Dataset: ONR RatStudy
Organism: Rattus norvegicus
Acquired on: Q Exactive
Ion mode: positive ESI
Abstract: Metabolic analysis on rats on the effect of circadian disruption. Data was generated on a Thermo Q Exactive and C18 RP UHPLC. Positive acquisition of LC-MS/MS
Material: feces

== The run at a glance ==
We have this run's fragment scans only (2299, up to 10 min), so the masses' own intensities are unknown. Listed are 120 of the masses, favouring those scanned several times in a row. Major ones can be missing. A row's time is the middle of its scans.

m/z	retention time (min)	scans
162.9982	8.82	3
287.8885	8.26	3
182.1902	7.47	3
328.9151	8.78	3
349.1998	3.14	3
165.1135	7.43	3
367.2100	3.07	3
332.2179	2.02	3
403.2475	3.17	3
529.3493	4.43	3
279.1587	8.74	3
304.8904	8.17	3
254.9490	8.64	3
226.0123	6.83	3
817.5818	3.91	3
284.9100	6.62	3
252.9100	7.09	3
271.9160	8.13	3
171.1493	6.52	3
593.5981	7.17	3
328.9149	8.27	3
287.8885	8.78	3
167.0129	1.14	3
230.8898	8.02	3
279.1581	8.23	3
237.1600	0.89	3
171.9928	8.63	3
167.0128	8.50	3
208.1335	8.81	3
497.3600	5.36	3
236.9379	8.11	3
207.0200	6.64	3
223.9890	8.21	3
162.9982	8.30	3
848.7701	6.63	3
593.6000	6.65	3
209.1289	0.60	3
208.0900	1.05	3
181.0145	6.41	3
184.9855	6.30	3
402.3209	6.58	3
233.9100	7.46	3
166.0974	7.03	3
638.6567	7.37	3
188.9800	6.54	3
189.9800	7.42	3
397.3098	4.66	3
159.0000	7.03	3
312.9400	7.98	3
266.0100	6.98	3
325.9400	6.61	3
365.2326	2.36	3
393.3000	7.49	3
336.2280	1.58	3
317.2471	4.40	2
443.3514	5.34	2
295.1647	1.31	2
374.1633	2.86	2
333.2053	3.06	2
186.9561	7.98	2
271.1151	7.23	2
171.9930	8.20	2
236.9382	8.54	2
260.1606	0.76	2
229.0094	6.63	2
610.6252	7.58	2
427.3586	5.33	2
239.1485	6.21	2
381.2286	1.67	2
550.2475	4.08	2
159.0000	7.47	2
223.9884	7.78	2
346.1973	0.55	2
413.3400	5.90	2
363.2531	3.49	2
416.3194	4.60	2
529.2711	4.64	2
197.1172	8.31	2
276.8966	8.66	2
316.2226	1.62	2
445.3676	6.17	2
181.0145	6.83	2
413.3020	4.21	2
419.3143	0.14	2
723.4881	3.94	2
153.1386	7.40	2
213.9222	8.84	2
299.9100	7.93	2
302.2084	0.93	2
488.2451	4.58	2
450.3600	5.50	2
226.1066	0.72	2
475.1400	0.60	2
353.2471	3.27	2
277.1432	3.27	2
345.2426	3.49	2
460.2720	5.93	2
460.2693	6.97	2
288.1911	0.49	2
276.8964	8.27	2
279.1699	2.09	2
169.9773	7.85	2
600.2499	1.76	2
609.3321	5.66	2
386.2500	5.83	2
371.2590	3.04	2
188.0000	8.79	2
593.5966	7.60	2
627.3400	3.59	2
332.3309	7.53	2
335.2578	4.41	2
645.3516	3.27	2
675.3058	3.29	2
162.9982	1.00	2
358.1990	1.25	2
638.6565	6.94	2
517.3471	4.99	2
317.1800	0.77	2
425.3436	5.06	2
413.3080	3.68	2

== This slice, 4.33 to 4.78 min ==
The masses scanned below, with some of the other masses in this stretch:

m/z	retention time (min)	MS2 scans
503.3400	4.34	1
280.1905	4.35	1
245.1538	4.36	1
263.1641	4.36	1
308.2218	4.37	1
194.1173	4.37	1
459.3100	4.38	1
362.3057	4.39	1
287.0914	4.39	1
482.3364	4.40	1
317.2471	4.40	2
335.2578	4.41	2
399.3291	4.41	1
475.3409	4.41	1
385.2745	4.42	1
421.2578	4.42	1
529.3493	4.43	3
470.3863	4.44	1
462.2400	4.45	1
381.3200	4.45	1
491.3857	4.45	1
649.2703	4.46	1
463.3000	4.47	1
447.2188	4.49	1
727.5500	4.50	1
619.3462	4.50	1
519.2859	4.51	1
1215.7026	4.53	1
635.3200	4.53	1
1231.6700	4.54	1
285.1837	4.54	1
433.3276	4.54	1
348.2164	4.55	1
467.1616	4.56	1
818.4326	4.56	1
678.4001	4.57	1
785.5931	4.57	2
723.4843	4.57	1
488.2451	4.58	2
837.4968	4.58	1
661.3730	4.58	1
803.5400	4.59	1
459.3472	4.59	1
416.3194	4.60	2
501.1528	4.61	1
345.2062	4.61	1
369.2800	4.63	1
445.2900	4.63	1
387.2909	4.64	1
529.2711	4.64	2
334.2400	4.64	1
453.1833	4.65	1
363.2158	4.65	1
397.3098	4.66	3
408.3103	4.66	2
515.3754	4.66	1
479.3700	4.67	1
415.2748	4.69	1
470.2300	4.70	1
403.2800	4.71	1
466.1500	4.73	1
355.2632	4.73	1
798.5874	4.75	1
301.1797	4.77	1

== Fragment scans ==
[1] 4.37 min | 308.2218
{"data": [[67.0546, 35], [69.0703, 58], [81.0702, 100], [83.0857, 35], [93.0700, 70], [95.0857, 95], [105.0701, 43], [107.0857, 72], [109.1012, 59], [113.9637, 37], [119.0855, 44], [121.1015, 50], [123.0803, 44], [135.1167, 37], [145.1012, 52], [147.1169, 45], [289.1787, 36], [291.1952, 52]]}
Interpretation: Best ion formula, uncertain: C18H30NO3+.
Peaks:
67.0546 = C5H7+
69.0703 = C5H9+
81.0702 = C6H9+
83.0857 = C6H11+
93.0700 = C7H9+
95.0857 = C7H11+
105.0701 = C8H9+
107.0857 = C8H11+
109.1012 = C8H13+ loss of C10H17NO3
119.0855 = C9H11+ loss of C9H19NO3
121.1015 = C9H13+ loss of C9H17NO3
123.0803 = C8H11O+ loss of C10H19NO2
135.1167 = C10H15+ loss of C8H15NO3
145.1012 = C11H13+ loss of C7H17NO3
147.1169 = C11H15+ loss of C7H15NO3
291.1952 = C18H27O3+ loss of NH3

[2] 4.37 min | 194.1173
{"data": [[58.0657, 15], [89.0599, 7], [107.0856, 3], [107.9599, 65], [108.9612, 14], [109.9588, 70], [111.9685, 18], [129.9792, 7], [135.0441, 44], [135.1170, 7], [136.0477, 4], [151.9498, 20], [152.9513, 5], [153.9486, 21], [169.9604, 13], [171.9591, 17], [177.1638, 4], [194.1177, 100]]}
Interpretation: Ion C11H16NO2+, likely [M+H]+ of C11H15NO2; structure open. Much of the strong signal is not assigned to this ion.

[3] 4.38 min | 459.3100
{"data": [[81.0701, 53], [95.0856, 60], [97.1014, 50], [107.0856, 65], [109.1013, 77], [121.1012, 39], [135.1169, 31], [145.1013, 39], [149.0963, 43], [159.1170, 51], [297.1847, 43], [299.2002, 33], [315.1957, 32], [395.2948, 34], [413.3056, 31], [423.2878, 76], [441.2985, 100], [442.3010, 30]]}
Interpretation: Composition C28H43O5+; not identified further.
Peaks:
81.0701 = C6H9+
95.0856 = C7H11+
97.1014 = C7H13+
107.0856 = C8H11+
109.1013 = C8H13+
121.1012 = C9H13+
135.1169 = C10H15+
145.1013 = C11H13+
149.0963 = C10H13O+
159.1170 = C12H15+
297.1847 = C20H25O2+ loss of C8H18O3
299.2002 = C20H27O2+ loss of C8H16O3
315.1957 = C20H27O3+ loss of C8H16O2
395.2948 = C27H39O2+ loss of CH2O2 + H2O
413.3056 = C27H41O3+ loss of CH2O2
423.2878 = C28H39O3+ loss of 2 H2O
441.2985 = C28H41O4+ loss of H2O

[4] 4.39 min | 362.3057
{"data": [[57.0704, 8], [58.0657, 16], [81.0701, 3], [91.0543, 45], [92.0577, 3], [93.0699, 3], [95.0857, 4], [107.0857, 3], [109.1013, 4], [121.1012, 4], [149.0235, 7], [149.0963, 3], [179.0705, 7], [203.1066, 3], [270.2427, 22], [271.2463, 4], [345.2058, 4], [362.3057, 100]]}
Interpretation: Likely C[N+](C)(CCCCCCCCCCCCCC(=O)O)Cc1ccccc1 or a close isomer (C23H40NO2, [M]+). Likely class: Benzene and substituted derivatives.
Peaks:
57.0704 = C4H9+
58.0657 = C3H8N+
81.0701 = C6H9+
91.0543 = C7H7+
93.0699 = C7H9+
95.0857 = C7H11+
107.0857 = C8H11+
109.1013 = C8H13+
121.1012 = C9H13+
149.0963 = C10H13O+
270.2427 = C16H32NO2+ loss of C7H8
362.3057 = C23H40NO2+ precursor

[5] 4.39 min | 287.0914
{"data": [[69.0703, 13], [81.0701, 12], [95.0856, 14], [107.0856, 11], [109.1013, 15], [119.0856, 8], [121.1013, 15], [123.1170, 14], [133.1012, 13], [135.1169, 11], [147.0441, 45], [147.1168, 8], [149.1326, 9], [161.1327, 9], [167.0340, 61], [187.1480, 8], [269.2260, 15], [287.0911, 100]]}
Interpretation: Tentatively Sakuranetin, COc1cc(O)c2c(c1)OC(c1ccc(O)cc1)CC2=O (C16H14O5, [M+H]+).

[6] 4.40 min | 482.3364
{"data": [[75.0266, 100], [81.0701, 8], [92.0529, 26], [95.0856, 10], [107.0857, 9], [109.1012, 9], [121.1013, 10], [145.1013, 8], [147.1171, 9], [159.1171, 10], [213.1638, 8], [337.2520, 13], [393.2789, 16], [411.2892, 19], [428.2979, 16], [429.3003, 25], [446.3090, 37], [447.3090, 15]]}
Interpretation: Low-mass fragments fit 159.1171 C12H15+, 147.1171 C11H15+, 145.1013 C11H13+, 121.1013 C9H13+, 109.1012 C8H13+, 107.0857 C8H11+, 95.0856 C7H11+, 81.0701 C6H9+. No formula scored well. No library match.

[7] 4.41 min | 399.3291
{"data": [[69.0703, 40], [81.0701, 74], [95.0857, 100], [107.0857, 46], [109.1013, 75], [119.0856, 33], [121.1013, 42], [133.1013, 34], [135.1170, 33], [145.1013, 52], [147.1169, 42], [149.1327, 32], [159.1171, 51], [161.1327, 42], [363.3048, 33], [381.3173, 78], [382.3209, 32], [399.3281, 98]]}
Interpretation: Best ion formula, uncertain: C27H43O2+.
Peaks:
69.0703 = C5H9+
81.0701 = C6H9+
95.0857 = C7H11+
107.0857 = C8H11+
109.1013 = C8H13+
119.0856 = C9H11+
121.1013 = C9H13+
133.1013 = C10H13+
135.1170 = C10H15+
145.1013 = C11H13+
147.1169 = C11H15+
149.1327 = C11H17+
159.1171 = C12H15+
161.1327 = C12H17+
363.3048 = C27H39+ loss of 2 H2O
381.3173 = C27H41O+ loss of H2O
399.3281 = C27H43O2+ precursor

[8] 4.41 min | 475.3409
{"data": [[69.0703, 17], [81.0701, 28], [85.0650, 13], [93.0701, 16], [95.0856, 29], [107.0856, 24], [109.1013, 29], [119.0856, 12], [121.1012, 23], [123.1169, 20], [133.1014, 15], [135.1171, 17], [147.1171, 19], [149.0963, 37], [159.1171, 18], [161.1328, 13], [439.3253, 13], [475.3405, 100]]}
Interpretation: Composition C27H48NaO5+; not identified further. This ion alone may not settle the call.
Peaks:
69.0703 = C5H9+
81.0701 = C6H9+
85.0650 = C5H9O+
93.0701 = C7H9+
95.0856 = C7H11+
107.0856 = C8H11+
109.1013 = C8H13+
119.0856 = C9H11+
121.1012 = C9H13+
123.1169 = C9H15+
133.1014 = C10H13+
135.1171 = C10H15+
147.1171 = C11H15+
149.0963 = C10H13O+
159.1171 = C12H15+
161.1328 = C12H17+
475.3405 = C27H48NaO5+ precursor

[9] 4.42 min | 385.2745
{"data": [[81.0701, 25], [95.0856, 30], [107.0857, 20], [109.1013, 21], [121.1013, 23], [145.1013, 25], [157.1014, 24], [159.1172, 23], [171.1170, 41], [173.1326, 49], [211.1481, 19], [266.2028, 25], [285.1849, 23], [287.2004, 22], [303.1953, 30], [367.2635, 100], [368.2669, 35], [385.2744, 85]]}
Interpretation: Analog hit: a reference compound | CC(C=CC(=O)O)C1CCC2C3C(O)CC4CC(O)CCC4(C)C3CCC12C | [M+H-H2O]+ | delta +12.0000 | +C. (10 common, 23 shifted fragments) That gives C25H37O3+. The formula is firmer than the structure.
Peaks:
95.0856 = C7H11+
107.0857 = C8H11+
109.1013 = C8H13+
121.1013 = C9H13+
145.1013 = C11H13+
157.1014 = C12H13+
159.1172 = C12H15+
171.1170 = C13H15+
173.1326 = C13H17+
211.1481 = C16H19+ loss of C9H18O3
266.2028 = C20H26+•
285.1849 = C19H25O2+ loss of C6H12O
367.2635 = C25H35O2+ loss of H2O
385.2744 = C25H37O3+ precursor

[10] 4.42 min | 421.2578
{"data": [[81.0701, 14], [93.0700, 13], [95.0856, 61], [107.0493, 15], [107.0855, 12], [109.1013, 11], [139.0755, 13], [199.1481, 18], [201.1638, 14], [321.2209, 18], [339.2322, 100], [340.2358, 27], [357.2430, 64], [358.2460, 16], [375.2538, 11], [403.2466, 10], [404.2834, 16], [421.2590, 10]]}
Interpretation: Composition C24H37O6+; not identified further. Likely class: Steroids and steroid derivatives.
Peaks:
81.0701 = C6H9+
93.0700 = C7H9+
95.0856 = C7H11+
107.0493 = C7H7O+
107.0855 = C8H11+
109.1013 = C8H13+
139.0755 = C8H11O2+
199.1481 = C15H19+
201.1638 = C15H21+
321.2209 = C23H29O+
339.2322 = C23H31O2+
357.2430 = C23H33O3+ loss of CH2O2 + H2O
375.2538 = C23H35O4+ loss of CH2O2
403.2466 = C24H35O5+ loss of H2O
421.2590 = C24H37O6+ precursor

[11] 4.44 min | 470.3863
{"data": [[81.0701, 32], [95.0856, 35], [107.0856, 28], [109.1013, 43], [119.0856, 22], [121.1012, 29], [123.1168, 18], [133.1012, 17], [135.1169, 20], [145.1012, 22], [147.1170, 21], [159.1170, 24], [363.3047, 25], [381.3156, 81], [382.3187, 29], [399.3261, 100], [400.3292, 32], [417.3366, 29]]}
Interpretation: Ion C27H52NO5+, likely [M+NH4]+ of C27H48O5; structure open. Likely class: Steroids and steroid derivatives.
Chance of each structure for C27H48O5 [M+NH4]+:
5beta-Bufol, CC(CCCC(C)(O)CO)C1CCC2C3C(O)CC4CC(O)CCC4(C)C3CC(O)C12C 9%
5alpha-cholestan-3beta,6alpha,8beta,15alpha,24S-triol, CC(C)C(O)CCC(C)C1CC(O)C2C1(C)CCC1C3(C)CCC(O)CC3C(O)CC12O 6%
other 85%
Peaks:
81.0701 = C6H9+
95.0856 = C7H11+
107.0856 = C8H11+
109.1013 = C8H13+
119.0856 = C9H11+
121.1012 = C9H13+
123.1168 = C9H15+
133.1012 = C10H13+
135.1169 = C10H15+
145.1012 = C11H13+
147.1170 = C11H15+
159.1170 = C12H15+
381.3156 = C27H41O+
399.3261 = C27H43O2+
417.3366 = C27H45O3+ loss of 2 H2O + NH3

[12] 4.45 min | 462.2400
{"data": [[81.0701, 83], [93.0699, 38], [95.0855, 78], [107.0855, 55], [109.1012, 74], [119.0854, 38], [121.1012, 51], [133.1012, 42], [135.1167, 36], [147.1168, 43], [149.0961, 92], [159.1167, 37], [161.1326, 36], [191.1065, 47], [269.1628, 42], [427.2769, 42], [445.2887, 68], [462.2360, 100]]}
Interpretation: Low-mass fragments fit 161.1326 C12H17+, 159.1167 C12H15+, 147.1168 C11H15+, 135.1167 C10H15+, 133.1012 C10H13+, 121.1012 C9H13+, 119.0854 C9H11+, 109.1012 C8H13+, 107.0855 C8H11+, 95.0855 C7H11+, 93.0699 C7H9+, 81.0701 C6H9+. No formula scored well. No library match.

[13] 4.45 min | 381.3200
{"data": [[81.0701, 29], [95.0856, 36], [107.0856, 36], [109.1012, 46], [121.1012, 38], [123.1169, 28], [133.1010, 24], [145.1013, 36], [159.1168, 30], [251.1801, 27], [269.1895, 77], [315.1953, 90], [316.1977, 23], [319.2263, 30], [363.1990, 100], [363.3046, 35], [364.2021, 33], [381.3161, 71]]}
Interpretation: Low-mass fragments fit 159.1168 C12H15+, 145.1013 C11H13+, 133.1010 C10H13+, 123.1169 C9H15+, 121.1012 C9H13+, 109.1012 C8H13+, 107.0856 C8H11+, 95.0856 C7H11+, 81.0701 C6H9+. No formula scored well. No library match.

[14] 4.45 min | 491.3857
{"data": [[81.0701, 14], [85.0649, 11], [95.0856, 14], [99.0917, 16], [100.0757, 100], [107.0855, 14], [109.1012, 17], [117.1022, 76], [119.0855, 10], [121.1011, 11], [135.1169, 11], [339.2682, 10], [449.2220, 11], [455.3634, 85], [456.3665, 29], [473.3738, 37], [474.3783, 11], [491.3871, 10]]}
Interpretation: Composition C29H51N2O4+; not identified further. Likely class: Steroids and steroid derivatives.
Peaks:
81.0701 = C6H9+
85.0649 = C5H9O+
95.0856 = C7H11+
99.0917 = C5H11N2+
100.0757 = C5H10NO+
107.0855 = C8H11+
109.1012 = C8H13+
117.1022 = C5H13N2O+
119.0855 = C9H11+
121.1011 = C9H13+
135.1169 = C10H15+
455.3634 = C29H47N2O2+ loss of 2 H2O
473.3738 = C29H49N2O3+ loss of H2O
491.3871 = C29H51N2O4+ precursor

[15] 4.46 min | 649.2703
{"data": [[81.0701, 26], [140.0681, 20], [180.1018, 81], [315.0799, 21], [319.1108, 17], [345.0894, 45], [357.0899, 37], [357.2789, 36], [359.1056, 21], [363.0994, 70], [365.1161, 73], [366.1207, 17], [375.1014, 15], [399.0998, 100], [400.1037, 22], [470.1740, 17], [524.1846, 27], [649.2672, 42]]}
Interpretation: Low-mass fragments fit 81.0701 C6H9+. No formula scored well. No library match.

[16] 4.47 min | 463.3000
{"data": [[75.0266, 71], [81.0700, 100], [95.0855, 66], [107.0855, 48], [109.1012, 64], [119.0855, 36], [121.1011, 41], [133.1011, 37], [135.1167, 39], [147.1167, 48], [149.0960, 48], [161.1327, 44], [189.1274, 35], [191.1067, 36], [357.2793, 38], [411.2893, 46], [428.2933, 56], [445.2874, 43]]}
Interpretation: Low-mass fragments fit 161.1327 C12H17+, 147.1167 C11H15+, 135.1167 C10H15+, 133.1011 C10H13+, 121.1011 C9H13+, 119.0855 C9H11+, 109.1012 C8H13+, 107.0855 C8H11+, 95.0855 C7H11+, 81.0700 C6H9+. Tentative formulas, best first: C26H43N2O3S+, score 0.13; C24H48O4PS+, score 0.12. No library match.

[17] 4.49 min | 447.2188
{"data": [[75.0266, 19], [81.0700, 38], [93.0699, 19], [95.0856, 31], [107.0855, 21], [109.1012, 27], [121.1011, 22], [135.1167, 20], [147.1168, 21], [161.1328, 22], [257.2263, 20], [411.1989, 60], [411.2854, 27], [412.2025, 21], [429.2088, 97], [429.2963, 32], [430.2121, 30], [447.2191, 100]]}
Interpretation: Losses from the precursor: H2O to 429.2088, 2 H2O to 411.1989. Low-mass fragments fit 161.1328 C12H17+, 147.1168 C11H15+, 135.1167 C10H15+, 121.1011 C9H13+, 109.1012 C8H13+, 107.0855 C8H11+, 95.0856 C7H11+, 93.0699 C7H9+, 81.0700 C6H9+. Tentative formulas, best first: C25H35O5S+, score 0.17; C23H36NaO5S+, score 0.16. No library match.

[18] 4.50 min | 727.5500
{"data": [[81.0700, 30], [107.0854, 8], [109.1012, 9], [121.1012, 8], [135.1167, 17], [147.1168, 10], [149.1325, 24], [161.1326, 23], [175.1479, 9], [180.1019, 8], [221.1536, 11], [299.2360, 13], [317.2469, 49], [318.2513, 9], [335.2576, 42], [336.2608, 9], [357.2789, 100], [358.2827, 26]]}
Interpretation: Low-mass fragments fit 161.1326 C12H17+, 149.1325 C11H17+, 147.1168 C11H15+, 135.1167 C10H15+, 121.1012 C9H13+, 109.1012 C8H13+, 107.0854 C8H11+, 81.0700 C6H9+. No formula scored well. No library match.

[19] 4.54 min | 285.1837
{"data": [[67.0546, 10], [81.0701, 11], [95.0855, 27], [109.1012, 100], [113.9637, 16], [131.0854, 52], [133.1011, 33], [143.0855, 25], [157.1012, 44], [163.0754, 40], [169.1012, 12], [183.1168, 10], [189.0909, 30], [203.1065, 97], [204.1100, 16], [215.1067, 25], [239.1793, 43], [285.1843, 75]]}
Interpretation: Composition C19H25O2+; not identified further.
Peaks:
67.0546 = C5H7+
81.0701 = C6H9+
95.0855 = C7H11+ loss of C12H14O2
109.1012 = C8H13+ loss of C11H12O2
131.0854 = C10H11+ loss of C9H14O2
133.1011 = C10H13+ loss of C9H12O2
143.0855 = C11H11+ loss of C8H14O2
157.1012 = C12H13+ loss of C7H12O2
163.0754 = C10H11O2+ loss of C9H14
169.1012 = C13H13+ loss of C6H12O2
183.1168 = C14H15+ loss of C5H10O2
189.0909 = C12H13O2+ loss of C7H12
203.1065 = C13H15O2+ loss of C6H10
215.1067 = C14H15O2+ loss of C5H10
239.1793 = C18H23+ loss of CH2O2
285.1843 = C19H25O2+ precursor

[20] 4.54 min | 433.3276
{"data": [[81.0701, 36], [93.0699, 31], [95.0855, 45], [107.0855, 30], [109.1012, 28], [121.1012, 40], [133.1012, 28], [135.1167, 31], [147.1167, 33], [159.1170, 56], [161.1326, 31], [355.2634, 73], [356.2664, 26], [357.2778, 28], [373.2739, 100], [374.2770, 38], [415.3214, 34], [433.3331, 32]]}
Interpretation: Low-mass fragments fit 161.1326 C12H17+, 159.1170 C12H15+, 147.1167 C11H15+, 135.1167 C10H15+, 133.1012 C10H13+, 121.1012 C9H13+, 109.1012 C8H13+, 107.0855 C8H11+, 95.0855 C7H11+, 93.0699 C7H9+, 81.0701 C6H9+. No formula scored well. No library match.

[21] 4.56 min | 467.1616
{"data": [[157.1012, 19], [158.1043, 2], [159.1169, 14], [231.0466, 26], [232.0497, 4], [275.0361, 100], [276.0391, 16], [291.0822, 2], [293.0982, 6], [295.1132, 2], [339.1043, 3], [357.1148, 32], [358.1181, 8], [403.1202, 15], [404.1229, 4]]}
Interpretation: Low-mass fragments fit 159.1169 C12H15+, 157.1012 C12H13+. No formula scored well. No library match.

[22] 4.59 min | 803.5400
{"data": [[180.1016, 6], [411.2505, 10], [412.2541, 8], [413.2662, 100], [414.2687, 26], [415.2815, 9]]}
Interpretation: Composition C48H76NaO8+; not identified further. Likely class: Steroids and steroid derivatives.
Peaks:
415.2815 = C24H40NaO4+

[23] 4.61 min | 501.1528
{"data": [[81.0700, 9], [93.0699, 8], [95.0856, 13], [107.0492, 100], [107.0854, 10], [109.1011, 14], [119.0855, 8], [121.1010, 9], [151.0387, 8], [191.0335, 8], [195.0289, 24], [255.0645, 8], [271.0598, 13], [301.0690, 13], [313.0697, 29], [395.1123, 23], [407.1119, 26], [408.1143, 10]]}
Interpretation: Ion C29H25O8+, likely [M+H]+ of C29H24O8; structure open.
Chance of each structure for C29H24O8 [M+H]+:
gericudranin D, O=C1c2c(O)c(Cc3ccc(O)cc3)c(O)c(Cc3ccc(O)cc3)c2OC(c2ccc(O)cc2)C1O 32%
other 68%
Peaks:
81.0700 = C6H9+
93.0699 = C7H9+
95.0856 = C7H11+
107.0492 = C7H7O+
107.0854 = C8H11+
109.1011 = C8H13+
119.0855 = C9H11+
121.1010 = C9H13+
151.0387 = C8H7O3+
191.0335 = C10H7O4+
195.0289 = C9H7O5+
255.0645 = C15H11O4+
271.0598 = C15H11O5+
301.0690 = C16H13O6+
313.0697 = C17H13O6+ loss of C12H12O2
395.1123 = C22H19O7+ loss of C7H6O
407.1119 = C23H19O7+ loss of C6H6O

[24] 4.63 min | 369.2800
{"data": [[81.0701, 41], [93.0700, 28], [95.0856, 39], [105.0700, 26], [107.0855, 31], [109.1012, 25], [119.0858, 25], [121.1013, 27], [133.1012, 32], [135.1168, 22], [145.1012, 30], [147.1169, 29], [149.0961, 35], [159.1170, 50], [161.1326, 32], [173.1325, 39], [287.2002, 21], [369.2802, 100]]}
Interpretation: Composition C25H37O2+; not identified further. Likely class: Steroids and steroid derivatives.
Peaks:
81.0701 = C6H9+
93.0700 = C7H9+
95.0856 = C7H11+
105.0700 = C8H9+
107.0855 = C8H11+
109.1012 = C8H13+
119.0858 = C9H11+
121.1013 = C9H13+
133.1012 = C10H13+
135.1168 = C10H15+
145.1012 = C11H13+
147.1169 = C11H15+
149.0961 = C10H13O+
159.1170 = C12H15+
161.1326 = C12H17+
173.1325 = C13H17+ loss of C12H20O2
287.2002 = C19H27O2+ loss of C6H10
369.2802 = C25H37O2+ precursor

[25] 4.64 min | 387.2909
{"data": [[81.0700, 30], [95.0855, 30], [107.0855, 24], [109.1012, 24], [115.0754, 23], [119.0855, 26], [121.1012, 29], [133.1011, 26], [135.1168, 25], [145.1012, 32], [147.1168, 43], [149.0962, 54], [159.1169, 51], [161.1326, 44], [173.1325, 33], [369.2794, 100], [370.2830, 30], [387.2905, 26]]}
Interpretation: Composition C25H39O3+; not identified further. Likely class: Steroids and steroid derivatives.
Peaks:
81.0700 = C6H9+
95.0855 = C7H11+
107.0855 = C8H11+
109.1012 = C8H13+
115.0754 = C6H11O2+
119.0855 = C9H11+
121.1012 = C9H13+
133.1011 = C10H13+
135.1168 = C10H15+
145.1012 = C11H13+
147.1168 = C11H15+
149.0962 = C10H13O+
159.1169 = C12H15+
161.1326 = C12H17+
173.1325 = C13H17+
369.2794 = C25H37O2+ loss of H2O
387.2905 = C25H39O3+ precursor

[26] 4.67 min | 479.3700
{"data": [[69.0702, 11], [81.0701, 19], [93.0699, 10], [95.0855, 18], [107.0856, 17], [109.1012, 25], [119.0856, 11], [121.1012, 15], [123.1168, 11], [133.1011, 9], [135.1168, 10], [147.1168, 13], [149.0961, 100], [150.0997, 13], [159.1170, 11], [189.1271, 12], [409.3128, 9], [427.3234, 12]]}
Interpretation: Low-mass fragments fit 159.1170 C12H15+, 147.1168 C11H15+, 135.1168 C10H15+, 133.1011 C10H13+, 123.1168 C9H15+, 121.1012 C9H13+, 119.0856 C9H11+, 109.1012 C8H13+, 107.0856 C8H11+, 95.0855 C7H11+, 93.0699 C7H9+, 81.0701 C6H9+, 69.0702 C5H9+. Tentative formulas, best first: C24H51N2O7+, score 0.17. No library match.

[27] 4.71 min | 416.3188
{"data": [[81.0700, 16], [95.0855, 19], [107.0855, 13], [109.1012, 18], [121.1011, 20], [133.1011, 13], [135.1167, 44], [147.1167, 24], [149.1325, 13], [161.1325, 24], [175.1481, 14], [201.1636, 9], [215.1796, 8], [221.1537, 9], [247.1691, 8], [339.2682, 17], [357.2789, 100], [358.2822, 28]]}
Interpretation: Composition C26H42NO3+; not identified further. Likely class: Steroids and steroid derivatives.
Peaks:
81.0700 = C6H9+
95.0855 = C7H11+
107.0855 = C8H11+
109.1012 = C8H13+
121.1011 = C9H13+
133.1011 = C10H13+
135.1167 = C10H15+
147.1167 = C11H15+
149.1325 = C11H17+
161.1325 = C12H17+
175.1481 = C13H19+
201.1636 = C15H21+
215.1796 = C16H23+
221.1537 = C14H21O2+ loss of C12H21NO
247.1691 = C16H23O2+ loss of C10H19NO
339.2682 = C24H35O+ loss of C2H7NO2
357.2789 = C24H37O2+ loss of C2H5NO

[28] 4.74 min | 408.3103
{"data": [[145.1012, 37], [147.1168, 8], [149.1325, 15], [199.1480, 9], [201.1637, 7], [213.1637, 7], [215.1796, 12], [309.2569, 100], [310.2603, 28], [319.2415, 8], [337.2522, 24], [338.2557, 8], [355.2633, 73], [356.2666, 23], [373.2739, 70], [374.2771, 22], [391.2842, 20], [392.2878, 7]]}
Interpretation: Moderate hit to 12-Ketolithocholic acid, CC(CCC(=O)O)C1CCC2C3CCC4CC(O)CCC4(C)C3CC(=O)C12C; C24H38O4 as [M+NH4]+. The formula is firmer than the structure.
Peaks:
145.1012 = C11H13+
147.1168 = C11H15+
149.1325 = C11H17+
199.1480 = C15H19+
201.1637 = C15H21+
213.1637 = C16H21+
215.1796 = C16H23+ loss of C8H19NO4
309.2569 = C23H33+
337.2522 = C24H33O+
355.2633 = C24H35O2+ loss of 2 H2O + NH3
373.2739 = C24H37O3+ loss of H2O + NH3
391.2842 = C24H39O4+ loss of NH3

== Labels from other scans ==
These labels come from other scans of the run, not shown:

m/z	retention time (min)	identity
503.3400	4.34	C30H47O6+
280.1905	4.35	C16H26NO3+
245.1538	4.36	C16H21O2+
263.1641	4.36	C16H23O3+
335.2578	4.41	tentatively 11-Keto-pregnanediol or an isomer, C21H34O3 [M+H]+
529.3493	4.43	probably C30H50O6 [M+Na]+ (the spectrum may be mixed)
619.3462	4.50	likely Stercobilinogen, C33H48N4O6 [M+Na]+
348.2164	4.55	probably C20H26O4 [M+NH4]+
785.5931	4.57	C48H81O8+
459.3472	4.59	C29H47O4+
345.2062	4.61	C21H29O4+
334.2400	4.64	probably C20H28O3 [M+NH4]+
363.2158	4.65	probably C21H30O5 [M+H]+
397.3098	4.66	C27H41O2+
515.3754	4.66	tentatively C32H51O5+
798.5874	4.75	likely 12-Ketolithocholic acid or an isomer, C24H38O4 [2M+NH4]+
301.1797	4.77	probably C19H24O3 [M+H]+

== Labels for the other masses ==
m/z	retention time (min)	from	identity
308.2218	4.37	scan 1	tentatively C18H30NO3+
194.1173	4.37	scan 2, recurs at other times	probably C11H15NO2 [M+H]+ (the spectrum may be mixed) (perhaps background, or a peak's tail)
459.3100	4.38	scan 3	C28H43O5+
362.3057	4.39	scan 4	likely C[N+](C)(CCCCCCCCCCCCCC(=O)O)Cc1ccccc1 or an isomer, C23H40NO2 [M]+
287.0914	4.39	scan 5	tentatively Sakuranetin, C16H14O5 [M+H]+
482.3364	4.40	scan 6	unassigned
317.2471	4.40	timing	probably [M+H-H2O]+ of the molecule that gives 335.2578 (tentatively 11-Keto-pregnanediol or an isomer)
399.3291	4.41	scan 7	tentatively C27H43O2+
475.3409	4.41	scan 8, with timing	probably [M+Na]+ of the molecule that gives 470.3863 (C27H48O5)
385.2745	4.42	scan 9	C25H37O3+
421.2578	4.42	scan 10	C24H37O6+
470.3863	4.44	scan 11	probably C27H48O5 [M+NH4]+
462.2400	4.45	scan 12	unassigned
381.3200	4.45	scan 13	unassigned
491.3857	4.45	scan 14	C29H51N2O4+
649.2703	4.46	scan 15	unassigned
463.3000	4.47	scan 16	unassigned
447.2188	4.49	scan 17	unassigned
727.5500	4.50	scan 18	unassigned
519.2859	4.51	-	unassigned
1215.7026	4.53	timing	probably [2M+Na]+ of the molecule that gives 619.3462 (likely Stercobilinogen)
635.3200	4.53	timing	probably [M+K]+ of the molecule that gives 619.3462 (likely Stercobilinogen)
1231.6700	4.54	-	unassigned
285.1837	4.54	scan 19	C19H25O2+
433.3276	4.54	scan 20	unassigned
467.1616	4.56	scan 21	unassigned
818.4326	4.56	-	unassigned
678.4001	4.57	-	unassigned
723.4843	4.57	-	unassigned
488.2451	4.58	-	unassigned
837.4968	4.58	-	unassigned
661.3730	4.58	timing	probably [2M+H]+ of the molecule that gives 348.2164 (C20H26O4)
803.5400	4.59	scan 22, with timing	probably [2M+Na]+ of the molecule that gives 408.3103 (tentatively 12-Ketolithocholic acid or an isomer)
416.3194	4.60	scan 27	C26H42NO3+
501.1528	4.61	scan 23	probably C29H24O8 [M+H]+
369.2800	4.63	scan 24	C25H37O2+
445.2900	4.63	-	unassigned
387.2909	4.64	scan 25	C25H39O3+
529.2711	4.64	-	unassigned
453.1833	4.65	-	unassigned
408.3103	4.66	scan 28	tentatively 12-Ketolithocholic acid or an isomer, C24H38O4 [M+NH4]+
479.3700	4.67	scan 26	unassigned
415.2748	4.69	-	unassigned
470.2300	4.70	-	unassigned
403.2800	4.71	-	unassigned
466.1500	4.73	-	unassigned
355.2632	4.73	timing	probably [M+H-2H2O]+ of the molecule that gives 798.5874 (likely 12-Ketolithocholic acid or an isomer)

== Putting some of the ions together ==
- At 4.41 min, 2 masses probably come from one molecule, tentatively 11-Keto-pregnanediol or an isomer (C21H34O3): 335.2578 [M+H]+ and 317.2471 [M+H-H2O]+.
- At 4.44 min, 2 masses probably come from one molecule, C27H48O5: 470.3863 [M+NH4]+ and 475.3409 [M+Na]+.
- At 4.50 min, 3 masses probably come from one molecule, likely Stercobilinogen (C33H48N4O6): 619.3462 [M+Na]+, 635.3200 [M+K]+ and 1215.7026 [2M+Na]+.
- At 4.55 min, 2 masses probably come from one molecule, C20H26O4: 348.2164 [M+NH4]+ and 661.3730 [2M+H]+.
- At 4.66 min, 2 masses probably come from one molecule, tentatively 12-Ketolithocholic acid or an isomer (C24H38O4): 408.3103 [M+NH4]+ and 803.5400 [2M+Na]+.
- At 4.75 min, 2 masses probably come from one molecule, likely 12-Ketolithocholic acid or an isomer (C24H38O4): 798.5874 [2M+NH4]+ and 355.2632 [M+H-2H2O]+.